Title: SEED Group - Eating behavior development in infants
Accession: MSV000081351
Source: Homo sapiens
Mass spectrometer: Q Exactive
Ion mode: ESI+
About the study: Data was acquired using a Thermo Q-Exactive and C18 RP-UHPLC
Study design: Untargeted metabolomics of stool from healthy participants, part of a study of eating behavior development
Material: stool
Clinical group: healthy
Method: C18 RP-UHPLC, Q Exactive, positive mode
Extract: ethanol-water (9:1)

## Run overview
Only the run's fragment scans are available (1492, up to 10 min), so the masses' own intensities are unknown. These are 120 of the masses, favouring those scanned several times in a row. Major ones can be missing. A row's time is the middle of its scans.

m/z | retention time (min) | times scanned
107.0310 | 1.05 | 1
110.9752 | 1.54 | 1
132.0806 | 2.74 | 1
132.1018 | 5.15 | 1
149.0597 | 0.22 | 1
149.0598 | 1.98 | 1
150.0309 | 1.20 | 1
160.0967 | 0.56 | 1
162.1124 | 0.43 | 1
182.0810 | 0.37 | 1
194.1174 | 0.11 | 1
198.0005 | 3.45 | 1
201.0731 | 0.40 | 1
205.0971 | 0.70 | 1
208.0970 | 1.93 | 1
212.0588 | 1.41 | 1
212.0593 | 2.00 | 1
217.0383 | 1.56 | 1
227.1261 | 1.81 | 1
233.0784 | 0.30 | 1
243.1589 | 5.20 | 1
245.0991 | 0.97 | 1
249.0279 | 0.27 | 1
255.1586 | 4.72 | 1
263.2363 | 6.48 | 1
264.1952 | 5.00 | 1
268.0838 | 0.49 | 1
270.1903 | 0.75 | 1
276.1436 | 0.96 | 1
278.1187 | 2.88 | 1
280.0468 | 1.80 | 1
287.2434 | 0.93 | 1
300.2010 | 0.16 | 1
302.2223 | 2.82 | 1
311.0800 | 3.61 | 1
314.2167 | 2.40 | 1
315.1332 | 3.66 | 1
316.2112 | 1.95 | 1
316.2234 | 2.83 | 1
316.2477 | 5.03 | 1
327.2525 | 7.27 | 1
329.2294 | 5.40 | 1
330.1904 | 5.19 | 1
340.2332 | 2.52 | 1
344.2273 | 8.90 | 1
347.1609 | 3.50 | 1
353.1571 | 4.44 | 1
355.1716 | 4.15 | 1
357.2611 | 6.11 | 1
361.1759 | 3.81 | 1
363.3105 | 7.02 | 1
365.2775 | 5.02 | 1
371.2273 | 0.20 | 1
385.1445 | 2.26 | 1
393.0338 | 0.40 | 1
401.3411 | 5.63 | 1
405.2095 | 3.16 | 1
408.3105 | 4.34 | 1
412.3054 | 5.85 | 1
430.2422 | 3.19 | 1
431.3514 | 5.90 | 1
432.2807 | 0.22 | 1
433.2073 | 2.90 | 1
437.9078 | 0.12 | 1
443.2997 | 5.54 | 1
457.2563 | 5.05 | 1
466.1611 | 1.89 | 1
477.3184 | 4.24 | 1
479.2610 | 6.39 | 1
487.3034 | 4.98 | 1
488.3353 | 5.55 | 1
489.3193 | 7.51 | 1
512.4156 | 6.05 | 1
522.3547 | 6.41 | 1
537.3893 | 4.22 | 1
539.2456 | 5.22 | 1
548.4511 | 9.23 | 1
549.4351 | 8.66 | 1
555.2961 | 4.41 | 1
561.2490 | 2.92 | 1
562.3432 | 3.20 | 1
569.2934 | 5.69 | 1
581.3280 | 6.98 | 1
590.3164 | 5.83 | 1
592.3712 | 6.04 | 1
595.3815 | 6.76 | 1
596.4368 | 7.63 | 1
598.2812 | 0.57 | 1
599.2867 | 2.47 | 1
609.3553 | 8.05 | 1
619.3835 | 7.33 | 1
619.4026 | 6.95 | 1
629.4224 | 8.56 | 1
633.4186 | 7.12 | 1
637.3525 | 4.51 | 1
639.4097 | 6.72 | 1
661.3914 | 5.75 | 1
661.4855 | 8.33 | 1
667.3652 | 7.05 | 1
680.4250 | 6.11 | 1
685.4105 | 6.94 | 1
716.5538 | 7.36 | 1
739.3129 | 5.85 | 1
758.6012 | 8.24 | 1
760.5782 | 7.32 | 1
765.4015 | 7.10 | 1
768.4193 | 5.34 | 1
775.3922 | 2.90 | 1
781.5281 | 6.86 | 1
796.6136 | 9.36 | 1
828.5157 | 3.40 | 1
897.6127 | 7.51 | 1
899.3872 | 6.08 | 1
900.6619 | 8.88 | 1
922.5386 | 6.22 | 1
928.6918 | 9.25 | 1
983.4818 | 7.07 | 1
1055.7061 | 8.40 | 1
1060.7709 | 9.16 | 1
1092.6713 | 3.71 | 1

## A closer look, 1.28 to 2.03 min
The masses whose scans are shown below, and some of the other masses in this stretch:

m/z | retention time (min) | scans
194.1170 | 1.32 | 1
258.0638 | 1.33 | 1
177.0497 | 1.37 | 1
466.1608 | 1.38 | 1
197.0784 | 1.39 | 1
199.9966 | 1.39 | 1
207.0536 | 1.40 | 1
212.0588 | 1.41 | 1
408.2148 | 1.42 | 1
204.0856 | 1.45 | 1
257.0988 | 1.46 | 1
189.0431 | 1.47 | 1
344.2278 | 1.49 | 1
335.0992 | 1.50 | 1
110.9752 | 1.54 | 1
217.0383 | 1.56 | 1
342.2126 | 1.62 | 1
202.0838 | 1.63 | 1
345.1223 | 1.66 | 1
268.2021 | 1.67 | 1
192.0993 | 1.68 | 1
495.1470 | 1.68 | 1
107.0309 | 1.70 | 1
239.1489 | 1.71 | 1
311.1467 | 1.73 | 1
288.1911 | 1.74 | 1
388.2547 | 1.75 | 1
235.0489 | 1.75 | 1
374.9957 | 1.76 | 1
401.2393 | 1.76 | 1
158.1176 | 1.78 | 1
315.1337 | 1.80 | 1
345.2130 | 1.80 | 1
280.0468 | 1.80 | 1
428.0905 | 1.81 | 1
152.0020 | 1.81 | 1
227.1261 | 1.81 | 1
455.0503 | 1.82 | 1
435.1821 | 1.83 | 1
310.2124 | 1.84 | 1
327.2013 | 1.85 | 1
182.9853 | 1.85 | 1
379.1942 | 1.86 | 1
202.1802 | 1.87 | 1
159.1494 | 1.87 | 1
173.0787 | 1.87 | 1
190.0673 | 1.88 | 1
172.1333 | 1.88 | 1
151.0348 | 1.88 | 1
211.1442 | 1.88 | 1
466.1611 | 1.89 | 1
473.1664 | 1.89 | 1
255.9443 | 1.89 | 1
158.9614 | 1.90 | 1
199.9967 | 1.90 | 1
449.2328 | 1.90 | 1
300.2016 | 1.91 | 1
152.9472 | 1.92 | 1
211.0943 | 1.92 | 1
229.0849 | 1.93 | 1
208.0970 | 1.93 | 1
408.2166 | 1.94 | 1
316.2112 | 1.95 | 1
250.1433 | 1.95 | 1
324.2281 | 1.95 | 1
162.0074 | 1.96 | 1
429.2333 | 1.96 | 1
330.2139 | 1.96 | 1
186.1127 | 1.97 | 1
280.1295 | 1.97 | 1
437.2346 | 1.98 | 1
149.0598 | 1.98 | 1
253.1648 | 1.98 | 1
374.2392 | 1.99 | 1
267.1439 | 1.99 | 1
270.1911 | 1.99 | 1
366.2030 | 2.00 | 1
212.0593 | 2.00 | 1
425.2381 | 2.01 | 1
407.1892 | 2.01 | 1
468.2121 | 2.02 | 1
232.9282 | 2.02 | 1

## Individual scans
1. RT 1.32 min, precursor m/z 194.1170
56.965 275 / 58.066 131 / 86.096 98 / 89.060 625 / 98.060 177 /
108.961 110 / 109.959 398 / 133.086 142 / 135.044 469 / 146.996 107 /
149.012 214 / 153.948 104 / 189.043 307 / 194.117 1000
Ion C11H16NO2+, likely [M+H]+ of C11H15NO2; structure open.

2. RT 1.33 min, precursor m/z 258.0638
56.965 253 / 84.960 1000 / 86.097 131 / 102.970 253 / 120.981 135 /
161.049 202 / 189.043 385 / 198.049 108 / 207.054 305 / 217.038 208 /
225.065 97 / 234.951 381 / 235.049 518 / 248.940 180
Reads as calcium adduct ion (CaC9H16NO5+).

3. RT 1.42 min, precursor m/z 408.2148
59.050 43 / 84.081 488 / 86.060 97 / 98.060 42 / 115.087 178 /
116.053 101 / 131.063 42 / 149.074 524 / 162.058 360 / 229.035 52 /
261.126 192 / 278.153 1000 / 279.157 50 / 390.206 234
Ion C17H34N3O6S+, likely [M+H]+ of C17H33N3O6S; structure open.
Annotated peaks:
m/z 59.050 C3H7O+
m/z 84.081 C5H10N+
m/z 86.060 C4H8NO+
m/z 98.060 C5H8NO+
m/z 115.087 C5H11N2O+
m/z 116.053 C5H10NS+
m/z 131.063 C5H11N2S+
m/z 149.074 C5H13N2OS+
m/z 162.058 C6H12NO2S+
m/z 261.126 C11H21N2O3S+
m/z 278.153 C11H24N3O3S+
m/z 390.206 C17H32N3O5S+ (loss of H2O)

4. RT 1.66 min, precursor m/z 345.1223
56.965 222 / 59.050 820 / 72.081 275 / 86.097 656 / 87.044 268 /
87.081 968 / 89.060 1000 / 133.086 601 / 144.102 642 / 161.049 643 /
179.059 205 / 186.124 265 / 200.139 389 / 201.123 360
Low-mass fragments fit 144.102 C7H14NO2+, 89.060 C4H9O2+, 87.081 C5H11O+, 87.044 C4H7O2+, 86.097 C5H12N+, 72.081 C4H10N+, 59.050 C3H7O+. Commonly read as 89.060 (polyethylene glycol unit), 86.097 (leucine or isoleucine immonium), though other structures fit. Candidate ion formulas, none certain: C13H21N4O5S+ 0.11.

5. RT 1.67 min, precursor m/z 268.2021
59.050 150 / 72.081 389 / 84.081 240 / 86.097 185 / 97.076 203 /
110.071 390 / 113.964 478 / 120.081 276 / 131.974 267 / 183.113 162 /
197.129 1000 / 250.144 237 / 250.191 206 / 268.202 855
Ion C14H26N3O2+, likely [M+NH4]+ of C14H22N2O2; structure open. This scan alone may not settle the call.
Annotated peaks:
m/z 59.050 C3H7O+
m/z 72.081 C4H10N+
m/z 84.081 C5H10N+
m/z 86.097 C5H12N+
m/z 97.076 C5H9N2+
m/z 110.071 C5H8N3+
m/z 120.081 C8H10N+
m/z 183.113 C9H15N2O2+ (loss of C5H11N)
m/z 197.129 C10H17N2O2+ (loss of C4H9N)
m/z 250.191 C14H24N3O+ (loss of H2O)
m/z 268.202 C14H26N3O2+ (precursor)
Chance of each structure for C14H22N2O2 [M+NH4]+:
CC(=O)NCCCCCNCc1ccccc1O (0.22)
not listed (0.78)

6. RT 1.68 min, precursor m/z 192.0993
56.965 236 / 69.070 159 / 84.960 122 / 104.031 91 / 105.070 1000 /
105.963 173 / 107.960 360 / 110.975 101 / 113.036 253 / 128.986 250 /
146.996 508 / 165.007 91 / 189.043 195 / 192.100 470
Composition C9H15NNaO2+; not identified further. Another ion of the same compound would help confirm this.

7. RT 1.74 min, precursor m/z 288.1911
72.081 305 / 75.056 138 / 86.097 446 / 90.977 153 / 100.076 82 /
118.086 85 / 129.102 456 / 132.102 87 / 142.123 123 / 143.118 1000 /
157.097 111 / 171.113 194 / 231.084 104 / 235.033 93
Ion C13H26N3O4+, likely [M+H]+ of C13H25N3O4; structure open.
Annotated peaks:
m/z 72.081 C4H10N+
m/z 75.056 C2H7N2O+
m/z 86.097 C5H12N+
m/z 100.076 C5H10NO+
m/z 118.086 C5H12NO2+
m/z 129.102 C6H13N2O+
m/z 132.102 C6H14NO2+
m/z 142.123 C8H16NO+
m/z 143.118 C7H15N2O+
m/z 157.097 C7H13N2O2+
m/z 171.113 C8H15N2O2+
Chance of each structure for C13H25N3O4 [M+H]+:
Gly-Ile-Val, CCC(C)C(NC(=O)CN)C(=O)NC(C(=O)O)C(C)C (0.07)
Gly-Val-Ile, CCC(C)C(NC(=O)C(NC(=O)CN)C(C)C)C(=O)O (0.06)
not listed (0.87)

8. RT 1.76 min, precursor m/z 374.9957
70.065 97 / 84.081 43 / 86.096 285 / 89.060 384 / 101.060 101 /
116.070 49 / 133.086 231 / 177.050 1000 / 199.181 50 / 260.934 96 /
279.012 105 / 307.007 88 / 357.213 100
Low-mass fragments fit 101.060 C5H9O2+, 89.060 C4H9O2+, 86.096 C5H12N+, 70.065 C4H8N+. Commonly read as 89.060 (polyethylene glycol unit), 86.096 (leucine or isoleucine immonium), though other structures fit.

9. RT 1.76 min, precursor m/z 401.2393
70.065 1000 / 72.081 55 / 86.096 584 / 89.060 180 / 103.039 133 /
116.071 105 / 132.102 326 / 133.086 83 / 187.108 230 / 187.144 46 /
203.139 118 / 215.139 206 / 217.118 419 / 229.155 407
Ion C18H33N4O6+, likely [M+H]+ of C18H32N4O6; structure open.
Annotated peaks:
m/z 70.065 C4H8N+
m/z 72.081 C4H10N+
m/z 86.096 C5H12N+
m/z 89.060 C4H9O2+
m/z 103.039 C4H7O3+
m/z 116.071 C5H10NO2+
m/z 132.102 C6H14NO2+
m/z 187.108 C8H15N2O3+
m/z 187.144 C9H19N2O2+
m/z 203.139 C9H19N2O3+
m/z 215.139 C10H19N2O3+
m/z 217.118 C9H17N2O4+
m/z 229.155 C11H21N2O3+

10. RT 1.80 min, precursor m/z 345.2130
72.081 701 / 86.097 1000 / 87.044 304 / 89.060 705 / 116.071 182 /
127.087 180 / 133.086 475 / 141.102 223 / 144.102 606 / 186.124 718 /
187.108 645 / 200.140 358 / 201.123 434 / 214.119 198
Ion C15H29N4O5+, likely [M+H]+ of C15H28N4O5; structure open.
Annotated peaks:
m/z 72.081 C4H10N+
m/z 86.097 C5H12N+
m/z 87.044 C4H7O2+
m/z 89.060 C4H9O2+
m/z 116.071 C5H10NO2+
m/z 127.087 C6H11N2O+
m/z 141.102 C7H13N2O+
m/z 144.102 C7H14NO2+
m/z 186.124 C8H16N3O2+
m/z 187.108 C8H15N2O3+
m/z 200.140 C9H18N3O2+
m/z 201.123 C9H17N2O3+
m/z 214.119 C9H16N3O3+

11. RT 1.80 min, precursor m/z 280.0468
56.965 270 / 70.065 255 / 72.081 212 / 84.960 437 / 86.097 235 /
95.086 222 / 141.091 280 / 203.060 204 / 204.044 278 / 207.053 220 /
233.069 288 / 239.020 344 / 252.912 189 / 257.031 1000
Low-mass fragments fit 141.091 C8H13O2+, 95.086 C7H11+, 86.097 C5H12N+, 72.081 C4H10N+, 70.065 C4H8N+. Commonly read as 86.097 (leucine or isoleucine immonium), 70.065 (proline immonium), though other structures fit.

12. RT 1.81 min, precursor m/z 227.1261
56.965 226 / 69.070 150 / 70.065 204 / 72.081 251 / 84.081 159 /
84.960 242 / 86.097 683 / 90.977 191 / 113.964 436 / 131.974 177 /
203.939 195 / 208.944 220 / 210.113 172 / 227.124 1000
Low-mass fragments fit 86.097 C5H12N+, 84.081 C5H10N+, 72.081 C4H10N+, 70.065 C4H8N+, 69.070 C5H9+. Commonly read as 86.097 (leucine or isoleucine immonium), 84.081 (lysine or pipecolate immonium), 70.065 (proline immonium), though other structures fit.

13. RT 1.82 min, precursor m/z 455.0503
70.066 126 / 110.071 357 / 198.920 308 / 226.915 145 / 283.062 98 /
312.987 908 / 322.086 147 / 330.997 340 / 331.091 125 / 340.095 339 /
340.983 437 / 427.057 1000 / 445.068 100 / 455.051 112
Low-mass fragments fit 110.071 C5H8N3+, 70.066 C4H8N+. Commonly read as 110.071 (histidine immonium), though other structures fit.

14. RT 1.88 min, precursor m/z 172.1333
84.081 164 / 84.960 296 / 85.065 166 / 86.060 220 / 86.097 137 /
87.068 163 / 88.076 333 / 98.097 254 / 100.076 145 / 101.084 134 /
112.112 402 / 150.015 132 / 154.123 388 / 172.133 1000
Composition C9H18NO2+; not identified further.
Annotated peaks:
m/z 84.081 C5H10N+ (loss of C4H8O2)
m/z 85.065 C5H9O+ (loss of C4H9NO)
m/z 86.060 C4H8NO+ (loss of C5H10O)
m/z 86.097 C5H12N+ (loss of C4H6O2)
m/z 88.076 C4H10NO+ (loss of C5H8O)
m/z 98.097 C6H12N+ (loss of C3H6O2)
m/z 100.076 C5H10NO+ (loss of C4H8O)
m/z 112.112 C7H14N+ (loss of C2H4O2)
m/z 154.123 C9H16NO+ (loss of H2O)
m/z 172.133 C9H18NO2+ (precursor)

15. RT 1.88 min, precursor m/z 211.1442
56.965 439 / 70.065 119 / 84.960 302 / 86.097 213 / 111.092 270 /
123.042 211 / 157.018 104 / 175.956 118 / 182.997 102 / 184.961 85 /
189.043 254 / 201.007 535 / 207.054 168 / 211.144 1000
Composition C11H19N2O2+; not identified further. Some main peaks are unassigned, so the spectrum may be mixed.

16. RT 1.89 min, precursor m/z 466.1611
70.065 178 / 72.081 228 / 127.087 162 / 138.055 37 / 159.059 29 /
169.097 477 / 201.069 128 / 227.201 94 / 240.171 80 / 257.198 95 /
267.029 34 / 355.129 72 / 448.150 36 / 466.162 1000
Low-mass fragments fit 169.097 C8H13N2O2+, 138.055 C7H8NO2+, 127.087 C6H11N2O+, 72.081 C4H10N+, 70.065 C4H8N+. Commonly read as 70.065 (proline immonium), though other structures fit. Candidate ion formulas, none certain: C19H29N3NaO7S+ 0.28; C25H28N3O2S2+ 0.12.

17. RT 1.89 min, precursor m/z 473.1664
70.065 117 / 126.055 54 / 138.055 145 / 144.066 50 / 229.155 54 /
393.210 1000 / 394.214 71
Losses from the precursor: SO3 to 393.210. Low-mass fragments fit 138.055 C7H8NO2+, 126.055 C6H8NO2+, 70.065 C4H8N+.

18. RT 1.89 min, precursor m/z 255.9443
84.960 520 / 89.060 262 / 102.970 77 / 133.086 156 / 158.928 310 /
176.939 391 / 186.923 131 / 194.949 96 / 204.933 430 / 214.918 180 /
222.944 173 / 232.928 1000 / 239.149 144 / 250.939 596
Likely inorganic or metal-containing ion.

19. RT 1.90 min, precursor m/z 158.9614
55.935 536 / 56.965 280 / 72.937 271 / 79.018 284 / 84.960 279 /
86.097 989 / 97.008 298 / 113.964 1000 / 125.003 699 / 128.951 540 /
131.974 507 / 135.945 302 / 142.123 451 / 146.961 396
Likely salt cluster ion.

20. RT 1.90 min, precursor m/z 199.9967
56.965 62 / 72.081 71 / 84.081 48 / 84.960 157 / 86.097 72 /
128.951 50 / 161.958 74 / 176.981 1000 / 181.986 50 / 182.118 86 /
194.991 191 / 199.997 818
Likely inorganic or metal-containing ion.

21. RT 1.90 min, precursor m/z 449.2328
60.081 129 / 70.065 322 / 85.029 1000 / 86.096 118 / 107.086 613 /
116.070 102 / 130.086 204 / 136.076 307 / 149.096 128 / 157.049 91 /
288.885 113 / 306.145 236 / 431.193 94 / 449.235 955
Best ion formula, uncertain: C19H34N3O9+. What was isolated is the M+1 isotope of that ion.

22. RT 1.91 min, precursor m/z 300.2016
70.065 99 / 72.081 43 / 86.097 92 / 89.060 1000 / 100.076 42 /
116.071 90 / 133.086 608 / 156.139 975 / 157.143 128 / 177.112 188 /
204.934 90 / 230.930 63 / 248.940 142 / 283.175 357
Composition C12H30NO7+; not identified further.
Annotated peaks:
m/z 89.060 C4H9O2+
m/z 156.139 C9H18NO+
m/z 283.175 C12H27O7+ (loss of NH3)

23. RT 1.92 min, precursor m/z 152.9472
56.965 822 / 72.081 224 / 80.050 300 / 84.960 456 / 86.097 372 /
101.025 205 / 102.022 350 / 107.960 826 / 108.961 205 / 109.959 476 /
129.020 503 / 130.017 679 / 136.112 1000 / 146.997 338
Unassigned.

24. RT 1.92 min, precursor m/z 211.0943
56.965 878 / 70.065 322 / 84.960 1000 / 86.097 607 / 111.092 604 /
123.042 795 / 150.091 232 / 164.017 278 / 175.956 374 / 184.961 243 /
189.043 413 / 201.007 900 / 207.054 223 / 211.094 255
Low-mass fragments fit 70.065 C4H8N+. Commonly read as 70.065 (proline immonium), though other structures fit.

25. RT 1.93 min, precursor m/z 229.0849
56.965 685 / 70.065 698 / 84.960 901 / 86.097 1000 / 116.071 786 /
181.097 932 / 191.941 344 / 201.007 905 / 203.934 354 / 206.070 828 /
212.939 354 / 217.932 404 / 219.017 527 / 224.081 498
Reads as calcium adduct ion (CaC8H17N2O3+).

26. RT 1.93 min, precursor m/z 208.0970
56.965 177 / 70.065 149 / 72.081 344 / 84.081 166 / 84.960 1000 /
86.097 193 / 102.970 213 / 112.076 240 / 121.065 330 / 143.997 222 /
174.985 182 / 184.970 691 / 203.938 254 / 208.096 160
Best ion formula, uncertain: C11H14NO3+. Some main peaks are unassigned, so the spectrum may be mixed.

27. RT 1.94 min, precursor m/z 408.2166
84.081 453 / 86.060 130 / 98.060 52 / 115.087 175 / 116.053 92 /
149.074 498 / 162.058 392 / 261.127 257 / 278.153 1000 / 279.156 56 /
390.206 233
Ion C17H34N3O6S+, likely [M+H]+ of C17H33N3O6S; structure open.
Annotated peaks:
m/z 84.081 C5H10N+
m/z 86.060 C4H8NO+
m/z 98.060 C5H8NO+
m/z 115.087 C5H11N2O+
m/z 116.053 C5H10NS+
m/z 149.074 C5H13N2OS+
m/z 162.058 C6H12NO2S+
m/z 261.127 C11H21N2O3S+
m/z 278.153 C11H24N3O3S+
m/z 390.206 C17H32N3O5S+ (loss of H2O)

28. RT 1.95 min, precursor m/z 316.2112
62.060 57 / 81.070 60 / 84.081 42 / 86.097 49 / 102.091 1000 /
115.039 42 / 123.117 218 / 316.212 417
Ion C16H30NO5+, likely [M+H]+ of C16H29NO5; structure open. Likely class: Fatty Acyls.
Annotated peaks:
m/z 62.060 C2H8NO+
m/z 81.070 C6H9+
m/z 84.081 C5H10N+
m/z 86.097 C5H12N+
m/z 102.091 C5H12NO+
m/z 115.039 C5H7O3+
m/z 123.117 C9H15+
m/z 316.212 C16H30NO5+ (precursor)
Chance of each structure for C16H29NO5 [M+H]+:
COC(=O)CCC(=O)OCCN1C(C)(C)CC(O)CC1(C)C (0.11)
CC1(C)CC(OC(=O)CCCC(=O)O)CC(C)(C)N1CCO (in silico) (0.03)
COC(=O)CCC(=O)OC1CC(C)(C)N(CCO)C(C)(C)C1 (in silico) (0.03)
not listed (0.83)

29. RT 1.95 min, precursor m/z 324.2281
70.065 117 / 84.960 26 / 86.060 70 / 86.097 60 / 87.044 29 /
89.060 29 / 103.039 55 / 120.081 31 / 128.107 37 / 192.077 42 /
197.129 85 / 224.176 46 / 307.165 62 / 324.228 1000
Best ion formula, uncertain: C17H30N3O3+. This scan alone may not settle the call.
Annotated peaks:
m/z 70.065 C4H8N+
m/z 86.060 C4H8NO+
m/z 86.097 C5H12N+
m/z 87.044 C4H7O2+
m/z 103.039 C4H7O3+
m/z 120.081 C8H10N+
m/z 128.107 C7H14NO+
m/z 197.129 C10H17N2O2+
m/z 224.176 C12H22N3O+
m/z 324.228 C17H30N3O3+ (precursor)

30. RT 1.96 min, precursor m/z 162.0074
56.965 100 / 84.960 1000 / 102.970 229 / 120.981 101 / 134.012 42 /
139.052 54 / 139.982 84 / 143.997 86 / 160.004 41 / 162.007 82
Likely metal adduct ion.

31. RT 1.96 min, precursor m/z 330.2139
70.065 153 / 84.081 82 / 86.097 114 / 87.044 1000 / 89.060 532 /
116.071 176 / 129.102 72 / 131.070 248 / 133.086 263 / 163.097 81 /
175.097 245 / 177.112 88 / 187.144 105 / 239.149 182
Best ion formula, uncertain: C14H28N5O4+. The call may need more than this one scan.
Annotated peaks:
m/z 70.065 C4H8N+
m/z 84.081 C5H10N+
m/z 86.097 C5H12N+
m/z 87.044 C4H7O2+
m/z 116.071 C5H10NO2+
m/z 129.102 C6H13N2O+
m/z 131.070 C6H11O3+
m/z 163.097 C7H15O4+
m/z 175.097 C8H15O4+
m/z 187.144 C9H19N2O2+
m/z 239.149 C11H19N4O2+ (loss of C3H9NO2)

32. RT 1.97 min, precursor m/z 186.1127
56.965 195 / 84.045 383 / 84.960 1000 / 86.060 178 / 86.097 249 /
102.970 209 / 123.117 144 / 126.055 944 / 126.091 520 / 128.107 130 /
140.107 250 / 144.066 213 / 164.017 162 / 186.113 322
Composition C9H16NO3+; not identified further.
Annotated peaks:
m/z 84.045 C4H6NO+
m/z 86.060 C4H8NO+
m/z 86.097 C5H12N+
m/z 126.055 C6H8NO2+ (loss of C3H8O)
m/z 126.091 C7H12NO+ (loss of C2H4O2)
m/z 128.107 C7H14NO+ (loss of C2H2O2)
m/z 140.107 C8H14NO+ (loss of CH2O2)
m/z 144.066 C6H10NO3+ (loss of C3H6)
m/z 186.113 C9H16NO3+ (precursor)

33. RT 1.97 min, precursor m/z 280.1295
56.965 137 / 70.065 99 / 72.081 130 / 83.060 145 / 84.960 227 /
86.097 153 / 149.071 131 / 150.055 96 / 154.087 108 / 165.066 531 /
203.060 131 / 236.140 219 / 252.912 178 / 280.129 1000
Losses from the precursor: CO2 to 236.140. Low-mass fragments fit 154.087 C8H12NO2+, 86.097 C5H12N+, 83.060 C4H7N2+, 72.081 C4H10N+, 70.065 C4H8N+. Commonly read as 86.097 (leucine or isoleucine immonium), 70.065 (proline immonium), though other structures fit.

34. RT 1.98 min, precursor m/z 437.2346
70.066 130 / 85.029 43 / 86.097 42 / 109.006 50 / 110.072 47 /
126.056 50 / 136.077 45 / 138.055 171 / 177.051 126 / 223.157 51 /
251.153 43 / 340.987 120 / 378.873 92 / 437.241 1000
Low-mass fragments fit 138.055 C7H8NO2+, 126.056 C6H8NO2+, 86.097 C5H12N+, 85.029 C4H5O2+, 70.066 C4H8N+. Commonly read as 86.097 (leucine or isoleucine immonium), 70.066 (proline immonium), though other structures fit.

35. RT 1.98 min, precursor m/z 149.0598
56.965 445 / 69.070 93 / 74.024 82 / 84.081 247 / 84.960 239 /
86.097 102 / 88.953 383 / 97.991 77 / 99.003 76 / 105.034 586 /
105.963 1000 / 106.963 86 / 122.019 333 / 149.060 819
Low-mass fragments fit 86.097 C5H12N+, 84.081 C5H10N+, 69.070 C5H9+. Commonly read as 84.081 (lysine or pipecolate immonium), though other structures fit.

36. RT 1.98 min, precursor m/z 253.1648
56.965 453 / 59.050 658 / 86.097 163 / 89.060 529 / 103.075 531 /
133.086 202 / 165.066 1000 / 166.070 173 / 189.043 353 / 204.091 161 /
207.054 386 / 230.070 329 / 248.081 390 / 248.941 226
Low-mass fragments fit 103.075 C5H11O2+, 89.060 C4H9O2+, 86.097 C5H12N+, 59.050 C3H7O+. Commonly read as 89.060 (polyethylene glycol unit), 86.097 (leucine or isoleucine immonium), though other structures fit.

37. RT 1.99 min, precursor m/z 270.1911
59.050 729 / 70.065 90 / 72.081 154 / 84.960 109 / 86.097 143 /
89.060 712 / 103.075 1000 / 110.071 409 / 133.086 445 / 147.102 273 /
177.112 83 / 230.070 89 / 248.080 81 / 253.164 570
Likely 2,5,8,11,14-Pentaoxahexadecan-16-ol, COCCOCCOCCOCCOCCO (C11H24O6, [M+NH4]+). Likely class: Organooxygen compounds.
Annotated peaks:
m/z 59.050 C3H7O+
m/z 89.060 C4H9O2+
m/z 103.075 C5H11O2+ (*CCOCCOC)
m/z 147.102 C7H15O3+ (*CCOCCOCCOC)
m/z 177.112 C8H17O4+
m/z 253.164 C11H25O6+ (loss of NH3)
Chance of each structure for C11H24O6 [M+NH4]+:
2,5,8,11,14-Pentaoxahexadecan-16-ol, COCCOCCOCCOCCOCCO (0.88)
not listed (0.12)

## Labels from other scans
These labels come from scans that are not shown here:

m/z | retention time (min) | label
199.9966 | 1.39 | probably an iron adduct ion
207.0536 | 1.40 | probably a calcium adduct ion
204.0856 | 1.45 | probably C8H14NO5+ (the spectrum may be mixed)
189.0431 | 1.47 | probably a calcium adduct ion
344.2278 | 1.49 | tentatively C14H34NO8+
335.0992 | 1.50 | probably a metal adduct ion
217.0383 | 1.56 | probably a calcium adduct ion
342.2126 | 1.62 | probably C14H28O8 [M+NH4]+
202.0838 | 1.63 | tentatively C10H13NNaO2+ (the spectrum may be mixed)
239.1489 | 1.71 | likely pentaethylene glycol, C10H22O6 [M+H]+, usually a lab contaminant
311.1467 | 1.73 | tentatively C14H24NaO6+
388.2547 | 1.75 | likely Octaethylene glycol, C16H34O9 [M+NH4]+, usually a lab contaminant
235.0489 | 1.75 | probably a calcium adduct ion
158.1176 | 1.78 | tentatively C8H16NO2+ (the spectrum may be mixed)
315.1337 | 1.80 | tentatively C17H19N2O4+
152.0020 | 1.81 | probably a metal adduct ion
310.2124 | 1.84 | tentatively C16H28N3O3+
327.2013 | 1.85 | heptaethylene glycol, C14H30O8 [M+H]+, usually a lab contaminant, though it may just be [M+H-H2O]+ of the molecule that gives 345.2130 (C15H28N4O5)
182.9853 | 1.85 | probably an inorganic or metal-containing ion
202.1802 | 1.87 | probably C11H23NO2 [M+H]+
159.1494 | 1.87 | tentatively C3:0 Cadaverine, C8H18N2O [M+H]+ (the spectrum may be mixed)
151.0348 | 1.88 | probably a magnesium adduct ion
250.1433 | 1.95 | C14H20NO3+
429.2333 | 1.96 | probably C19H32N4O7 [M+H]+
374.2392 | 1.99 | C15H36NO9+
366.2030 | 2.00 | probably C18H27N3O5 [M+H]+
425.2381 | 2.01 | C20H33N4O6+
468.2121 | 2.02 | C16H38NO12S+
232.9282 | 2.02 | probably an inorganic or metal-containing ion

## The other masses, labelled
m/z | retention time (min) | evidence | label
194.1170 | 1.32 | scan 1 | probably C11H15NO2 [M+H]+
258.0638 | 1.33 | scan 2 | probably a calcium adduct ion
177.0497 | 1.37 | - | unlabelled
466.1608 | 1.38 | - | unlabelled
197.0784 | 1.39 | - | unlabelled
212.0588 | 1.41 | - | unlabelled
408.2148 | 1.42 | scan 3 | probably C17H33N3O6S [M+H]+
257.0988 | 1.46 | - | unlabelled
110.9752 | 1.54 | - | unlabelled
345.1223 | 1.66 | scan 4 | unlabelled
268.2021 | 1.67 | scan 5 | probably C14H22N2O2 [M+NH4]+
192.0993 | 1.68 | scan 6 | probably C9H15NNaO2+
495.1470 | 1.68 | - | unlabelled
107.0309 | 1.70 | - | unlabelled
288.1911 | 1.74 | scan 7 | probably C13H25N3O4 [M+H]+
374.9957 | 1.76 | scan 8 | unlabelled
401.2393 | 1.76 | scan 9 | probably C18H32N4O6 [M+H]+
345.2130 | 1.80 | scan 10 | probably C15H28N4O5 [M+H]+
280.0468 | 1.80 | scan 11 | unlabelled
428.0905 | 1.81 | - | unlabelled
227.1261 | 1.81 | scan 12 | unlabelled
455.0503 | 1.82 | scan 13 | unlabelled
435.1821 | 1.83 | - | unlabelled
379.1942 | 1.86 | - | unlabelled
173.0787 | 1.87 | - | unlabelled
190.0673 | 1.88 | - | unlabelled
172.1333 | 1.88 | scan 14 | C9H18NO2+
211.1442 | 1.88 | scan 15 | probably C11H19N2O2+ (the spectrum may be mixed)
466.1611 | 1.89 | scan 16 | unlabelled
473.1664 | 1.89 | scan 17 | unlabelled
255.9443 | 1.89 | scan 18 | probably an inorganic or metal-containing ion
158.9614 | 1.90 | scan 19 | probably a salt cluster ion
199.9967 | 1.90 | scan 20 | probably an inorganic or metal-containing ion
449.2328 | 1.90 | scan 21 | perhaps an isotope peak of C19H34N3O9+
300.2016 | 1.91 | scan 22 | C12H30NO7+
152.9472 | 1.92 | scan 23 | unlabelled
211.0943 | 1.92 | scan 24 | unlabelled
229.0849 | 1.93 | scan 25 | probably a calcium adduct ion
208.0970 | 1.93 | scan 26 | tentatively C11H14NO3+ (the spectrum may be mixed)
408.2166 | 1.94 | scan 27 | probably C17H33N3O6S [M+H]+
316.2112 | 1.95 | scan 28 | probably C16H29NO5 [M+H]+
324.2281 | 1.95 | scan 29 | tentatively C17H30N3O3+
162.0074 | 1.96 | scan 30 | probably a metal adduct ion
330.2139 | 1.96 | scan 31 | tentatively C14H28N5O4+
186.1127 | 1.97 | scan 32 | C9H16NO3+
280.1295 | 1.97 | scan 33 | unlabelled
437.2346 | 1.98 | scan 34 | unlabelled
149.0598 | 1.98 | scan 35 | unlabelled
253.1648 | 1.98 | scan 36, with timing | probably [M+H]+ of the molecule that gives 270.1911 (likely 2,5,8,11,14-Pentaoxahexadecan-16-ol), usually a lab contaminant
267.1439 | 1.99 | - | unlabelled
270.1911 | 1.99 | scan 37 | likely 2,5,8,11,14-Pentaoxahexadecan-16-ol, C11H24O6 [M+NH4]+, usually a lab contaminant
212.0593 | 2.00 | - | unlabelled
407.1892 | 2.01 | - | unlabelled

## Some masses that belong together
- At 1.99 min, 2 masses probably come from one molecule, likely 2,5,8,11,14-Pentaoxahexadecan-16-ol (C11H24O6), usually a lab contaminant: 270.1911 [M+NH4]+ and 253.1648 [M+H]+.